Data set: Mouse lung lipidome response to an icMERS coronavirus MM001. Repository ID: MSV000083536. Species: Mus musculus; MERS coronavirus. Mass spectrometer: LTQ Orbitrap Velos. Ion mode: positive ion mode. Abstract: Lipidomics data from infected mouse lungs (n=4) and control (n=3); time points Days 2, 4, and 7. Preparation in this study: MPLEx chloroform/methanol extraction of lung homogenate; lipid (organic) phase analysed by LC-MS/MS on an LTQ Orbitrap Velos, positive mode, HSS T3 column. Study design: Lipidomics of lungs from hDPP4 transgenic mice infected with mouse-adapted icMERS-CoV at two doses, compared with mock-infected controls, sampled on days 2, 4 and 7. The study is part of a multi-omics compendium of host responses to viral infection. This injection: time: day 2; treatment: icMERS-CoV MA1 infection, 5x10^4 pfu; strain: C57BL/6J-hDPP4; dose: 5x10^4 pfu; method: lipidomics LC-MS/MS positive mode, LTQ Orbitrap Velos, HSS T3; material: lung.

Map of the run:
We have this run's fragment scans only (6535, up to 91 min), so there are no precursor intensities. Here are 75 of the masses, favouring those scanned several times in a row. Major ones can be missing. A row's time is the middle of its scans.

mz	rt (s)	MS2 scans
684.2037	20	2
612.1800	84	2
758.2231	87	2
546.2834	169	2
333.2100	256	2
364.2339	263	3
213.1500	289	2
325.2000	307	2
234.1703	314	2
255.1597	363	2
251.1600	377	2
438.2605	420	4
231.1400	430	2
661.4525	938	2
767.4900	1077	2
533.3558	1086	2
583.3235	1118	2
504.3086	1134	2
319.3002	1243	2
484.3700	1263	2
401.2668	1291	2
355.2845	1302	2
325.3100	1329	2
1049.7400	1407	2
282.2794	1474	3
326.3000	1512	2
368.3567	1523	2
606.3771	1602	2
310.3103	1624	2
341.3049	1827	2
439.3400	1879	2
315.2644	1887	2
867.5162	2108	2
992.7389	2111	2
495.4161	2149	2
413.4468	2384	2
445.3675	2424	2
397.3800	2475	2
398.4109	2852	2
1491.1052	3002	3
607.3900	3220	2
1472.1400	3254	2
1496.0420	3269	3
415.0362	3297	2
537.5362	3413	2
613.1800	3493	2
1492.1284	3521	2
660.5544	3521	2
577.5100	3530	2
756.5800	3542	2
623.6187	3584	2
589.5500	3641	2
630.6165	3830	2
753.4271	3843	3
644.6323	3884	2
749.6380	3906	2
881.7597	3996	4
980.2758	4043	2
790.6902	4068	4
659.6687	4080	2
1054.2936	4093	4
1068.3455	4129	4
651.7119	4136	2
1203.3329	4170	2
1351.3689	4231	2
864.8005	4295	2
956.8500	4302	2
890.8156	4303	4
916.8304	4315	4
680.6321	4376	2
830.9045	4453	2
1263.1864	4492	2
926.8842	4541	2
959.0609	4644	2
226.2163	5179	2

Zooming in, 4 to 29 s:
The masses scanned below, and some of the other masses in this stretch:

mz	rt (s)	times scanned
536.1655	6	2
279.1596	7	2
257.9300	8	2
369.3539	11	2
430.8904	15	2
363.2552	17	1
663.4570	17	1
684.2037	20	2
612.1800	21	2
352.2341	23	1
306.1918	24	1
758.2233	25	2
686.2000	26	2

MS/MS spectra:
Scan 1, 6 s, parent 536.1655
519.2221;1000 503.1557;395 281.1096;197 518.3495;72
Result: Reads as siloxane background ion. A better scan would help confirm this. Confidence 0.93.

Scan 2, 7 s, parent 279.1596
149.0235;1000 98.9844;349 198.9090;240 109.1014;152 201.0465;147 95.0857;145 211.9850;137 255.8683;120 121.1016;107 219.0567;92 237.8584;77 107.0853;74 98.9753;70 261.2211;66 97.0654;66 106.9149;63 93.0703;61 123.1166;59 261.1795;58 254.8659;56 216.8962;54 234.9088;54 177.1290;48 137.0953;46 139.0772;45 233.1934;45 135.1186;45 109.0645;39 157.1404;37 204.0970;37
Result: C16H23O4+; most likely C16H22O4 as [M+H]+. No structure assigned. Confidence 0.90. Class: Benzene and substituted derivatives.
Ranked candidates for C16H22O4 [M+H]+:
- Dibutyl phthalate, CCCCOC(=O)c1ccccc1C(=O)OCCCC (7%)
- Diisobutyl phthalate, CC(C)COC(=O)c1ccccc1C(=O)OCC(C)C (3%)
- not listed (90%)
Peaks:
- 93.0703: C7H9+ (C9H14O4 lost)
- 95.0857: C7H11+ (C9H12O4 lost)
- 97.0654: C6H9O+ (C10H14O3 lost)
- 107.0853: C8H11+ (C8H12O4 lost)
- 109.1014: C8H13+ (C8H10O4 lost)
- 121.1016: C9H13+ (C7H10O4 lost)
- 123.1166: C9H15+ (C7H8O4 lost)
- 137.0953: C9H13O+ (C7H10O3 lost)
- 149.0235: C8H5O3+ (C8H18O lost)
- 177.1290: C12H17O+ (C4H6O3 lost)

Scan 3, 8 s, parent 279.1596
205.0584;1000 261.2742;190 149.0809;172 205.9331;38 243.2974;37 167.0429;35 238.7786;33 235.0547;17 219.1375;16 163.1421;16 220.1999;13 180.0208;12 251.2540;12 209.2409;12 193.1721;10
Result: Ion formula C16H23O4+; adduct and structure open. A better scan would help confirm this. Some main peaks are unassigned, so the spectrum may be mixed.

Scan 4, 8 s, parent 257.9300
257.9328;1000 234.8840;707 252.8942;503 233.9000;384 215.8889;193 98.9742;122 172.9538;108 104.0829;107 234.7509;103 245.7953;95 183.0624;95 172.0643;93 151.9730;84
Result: Reads as inorganic or metal-containing ion. Confidence 0.80.

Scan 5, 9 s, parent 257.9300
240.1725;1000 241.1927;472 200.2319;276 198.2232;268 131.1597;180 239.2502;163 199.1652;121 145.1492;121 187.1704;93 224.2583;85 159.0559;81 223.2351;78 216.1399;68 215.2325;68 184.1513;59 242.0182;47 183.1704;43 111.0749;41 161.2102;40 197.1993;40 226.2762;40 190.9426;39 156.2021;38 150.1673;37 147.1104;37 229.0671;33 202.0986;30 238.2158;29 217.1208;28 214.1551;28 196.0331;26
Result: Reads as inorganic or metal-containing ion. A better scan would help confirm this. Confidence 0.78.

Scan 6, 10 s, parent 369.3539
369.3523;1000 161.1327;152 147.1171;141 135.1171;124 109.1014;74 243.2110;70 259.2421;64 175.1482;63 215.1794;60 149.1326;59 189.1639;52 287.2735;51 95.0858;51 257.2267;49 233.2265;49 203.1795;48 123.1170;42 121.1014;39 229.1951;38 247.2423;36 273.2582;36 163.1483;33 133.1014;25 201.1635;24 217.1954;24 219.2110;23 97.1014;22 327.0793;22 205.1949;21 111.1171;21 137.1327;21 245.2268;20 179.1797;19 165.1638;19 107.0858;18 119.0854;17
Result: Ion formula C27H45+; adduct and structure open. Confidence 1.00. Class: Steroids and steroid derivatives.
Peaks:
- 95.0858: C7H11+
- 97.1014: C7H13+
- 107.0858: C8H11+
- 109.1014: C8H13+
- 111.1171: C8H15+
- 119.0854: C9H11+
- 121.1014: C9H13+
- 123.1170: C9H15+
- 133.1014: C10H13+
- 135.1171: C10H15+
- 137.1327: C10H17+
- 147.1171: C11H15+
- 149.1326: C11H17+
- 161.1327: C12H17+
- 163.1483: C12H19+
- 165.1638: C12H21+
- 175.1482: C13H19+ (C14H26 lost)
- 179.1797: C13H23+ (C14H22 lost)
- 189.1639: C14H21+ (C13H24 lost)
- 201.1635: C15H21+ (C12H24 lost)
- 203.1795: C15H23+ (C12H22 lost)
- 205.1949: C15H25+ (C12H20 lost)
- 215.1794: C16H23+ (C11H22 lost)
- 217.1954: C16H25+ (C11H20 lost)
- 219.2110: C16H27+ (C11H18 lost)
- 229.1951: C17H25+ (C10H20 lost)
- 233.2265: C17H29+ (C10H16 lost)
- 243.2110: C18H27+ (C9H18 lost)
- 245.2268: C18H29+ (C9H16 lost)
- 247.2423: C18H31+ (C9H14 lost)
- 257.2267: C19H29+ (C8H16 lost)
- 259.2421: C19H31+ (C8H14 lost)
- 273.2582: C20H33+ (C7H12 lost)
- 287.2735: C21H35+ (C6H10 lost)
- 369.3523: C27H45+ (precursor)

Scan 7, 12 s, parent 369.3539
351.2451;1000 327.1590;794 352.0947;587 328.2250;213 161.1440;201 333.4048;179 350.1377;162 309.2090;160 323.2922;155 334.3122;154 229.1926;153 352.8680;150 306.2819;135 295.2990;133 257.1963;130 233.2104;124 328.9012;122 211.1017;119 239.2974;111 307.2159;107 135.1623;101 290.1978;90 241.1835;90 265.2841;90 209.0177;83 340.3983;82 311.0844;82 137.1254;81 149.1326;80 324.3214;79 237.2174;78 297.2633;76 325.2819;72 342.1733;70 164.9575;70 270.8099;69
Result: Ion formula C27H45+; adduct and structure open. A better scan would help confirm this. Some main peaks are unassigned, so the spectrum may be mixed.

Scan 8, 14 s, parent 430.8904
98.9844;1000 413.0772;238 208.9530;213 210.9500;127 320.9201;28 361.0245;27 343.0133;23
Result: Reads as inorganic or metal-containing ion. Confidence 0.80.

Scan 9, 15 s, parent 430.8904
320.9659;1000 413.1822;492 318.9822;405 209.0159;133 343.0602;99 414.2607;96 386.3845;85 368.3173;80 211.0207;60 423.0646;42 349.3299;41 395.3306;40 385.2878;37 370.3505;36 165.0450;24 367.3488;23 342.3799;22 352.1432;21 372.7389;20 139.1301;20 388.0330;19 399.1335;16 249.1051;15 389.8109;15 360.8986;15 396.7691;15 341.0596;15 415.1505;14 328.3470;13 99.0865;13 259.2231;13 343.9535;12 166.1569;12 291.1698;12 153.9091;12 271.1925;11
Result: Reads as inorganic or metal-containing ion. A better scan would help confirm this. Confidence 0.77.

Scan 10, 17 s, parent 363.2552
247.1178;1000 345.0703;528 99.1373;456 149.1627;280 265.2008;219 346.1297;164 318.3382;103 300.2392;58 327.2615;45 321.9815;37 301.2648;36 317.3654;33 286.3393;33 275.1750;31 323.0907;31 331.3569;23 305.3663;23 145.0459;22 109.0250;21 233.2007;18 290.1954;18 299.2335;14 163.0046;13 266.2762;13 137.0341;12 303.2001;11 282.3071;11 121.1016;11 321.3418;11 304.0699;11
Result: Tentative composition C22H35O4+. A better scan would help confirm this. Some main peaks are unassigned, so the spectrum may be mixed.

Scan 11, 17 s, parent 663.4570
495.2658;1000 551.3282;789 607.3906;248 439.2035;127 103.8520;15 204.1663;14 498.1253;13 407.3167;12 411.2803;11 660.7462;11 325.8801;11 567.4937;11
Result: Likely Tris(2,4-di-tert-butylphenyl)phosphate, CC(C)(C)c1ccc(OP(=O)(Oc2ccc(C(C)(C)C)cc2C(C)(C)C)Oc2ccc(C(C)(C)C)cc2C(C)(C)C)c(C(C)(C)C)c1 (C42H63O4P, [M+H]+). Confidence 0.80. Class: Organic phosphoric acids and derivatives.
Ranked candidates for C42H63O4P [M+H]+:
- Tris(2,4-di-tert-butylphenyl)phosphate, CC(C)(C)c1ccc(OP(=O)(Oc2ccc(C(C)(C)C)cc2C(C)(C)C)Oc2ccc(C(C)(C)C)cc2C(C)(C)C)c(C(C)(C)C)c1 (80%)
- tris(3,5-ditert-butylphenyl) phosphate, CC(C)(C)c1cc(OP(=O)(Oc2cc(C(C)(C)C)cc(C(C)(C)C)c2)Oc2cc(C(C)(C)C)cc(C(C)(C)C)c2)cc(C(C)(C)C)c1 (4%)
- not listed (16%)
Peaks:
- 439.2035: C26H32O4P+
- 495.2658: C30H40O4P+ (C12H24 lost)
- 551.3282: C34H48O4P+ (C8H16 lost)
- 607.3906: C38H56O4P+ (C4H8 lost)

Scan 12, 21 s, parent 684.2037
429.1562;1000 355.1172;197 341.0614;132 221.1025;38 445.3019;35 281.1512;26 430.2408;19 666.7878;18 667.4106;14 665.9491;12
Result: Reads as siloxane background ion. A better scan would help confirm this. Confidence 0.93.

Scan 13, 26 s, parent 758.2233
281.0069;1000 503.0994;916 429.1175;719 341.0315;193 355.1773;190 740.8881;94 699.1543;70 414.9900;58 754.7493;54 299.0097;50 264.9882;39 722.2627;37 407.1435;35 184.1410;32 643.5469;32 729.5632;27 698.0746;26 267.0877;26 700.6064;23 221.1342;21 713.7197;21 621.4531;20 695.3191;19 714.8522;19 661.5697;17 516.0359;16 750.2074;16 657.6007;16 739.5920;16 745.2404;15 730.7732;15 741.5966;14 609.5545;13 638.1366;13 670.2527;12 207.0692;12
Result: Reads as siloxane background ion. A better scan would help confirm this. Confidence 0.93.

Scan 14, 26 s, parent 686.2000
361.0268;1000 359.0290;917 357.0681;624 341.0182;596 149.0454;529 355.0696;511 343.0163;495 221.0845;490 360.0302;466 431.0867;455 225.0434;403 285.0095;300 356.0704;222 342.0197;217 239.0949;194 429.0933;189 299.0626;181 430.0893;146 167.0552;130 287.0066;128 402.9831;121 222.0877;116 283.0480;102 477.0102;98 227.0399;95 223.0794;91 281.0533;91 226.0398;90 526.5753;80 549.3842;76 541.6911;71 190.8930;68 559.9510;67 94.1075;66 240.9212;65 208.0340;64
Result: Reads as siloxane background ion. Confidence 0.95.

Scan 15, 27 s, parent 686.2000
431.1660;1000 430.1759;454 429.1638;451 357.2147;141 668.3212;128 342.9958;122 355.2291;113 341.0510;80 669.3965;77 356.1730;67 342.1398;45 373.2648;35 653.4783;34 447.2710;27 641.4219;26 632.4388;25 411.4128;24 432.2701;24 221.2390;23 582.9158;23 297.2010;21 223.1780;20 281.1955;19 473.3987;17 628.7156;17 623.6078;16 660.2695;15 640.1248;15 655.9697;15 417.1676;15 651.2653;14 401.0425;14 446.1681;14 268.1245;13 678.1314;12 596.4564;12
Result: Reads as siloxane background ion. A better scan would help confirm this. Confidence 0.93.

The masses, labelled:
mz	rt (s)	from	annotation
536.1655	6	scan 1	probably a siloxane background ion
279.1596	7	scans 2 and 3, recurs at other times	probably C16H22O4 [M+H]+ (perhaps background, or a peak's tail)
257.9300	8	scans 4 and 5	probably an inorganic or metal-containing ion
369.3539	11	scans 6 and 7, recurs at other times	C27H45+ (perhaps background, or a peak's tail)
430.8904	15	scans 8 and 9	probably an inorganic or metal-containing ion
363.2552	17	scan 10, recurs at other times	tentatively C22H35O4+ (the spectrum may be mixed) (perhaps background, or a peak's tail)
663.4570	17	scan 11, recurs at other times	likely Tris(2,4-di-tert-butylphenyl)phosphate, C42H63O4P [M+H]+, usually a lab contaminant (perhaps background, or a peak's tail)
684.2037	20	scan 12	probably a siloxane background ion
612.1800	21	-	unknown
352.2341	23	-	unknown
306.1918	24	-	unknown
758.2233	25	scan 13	probably a siloxane background ion
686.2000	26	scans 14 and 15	probably a siloxane background ion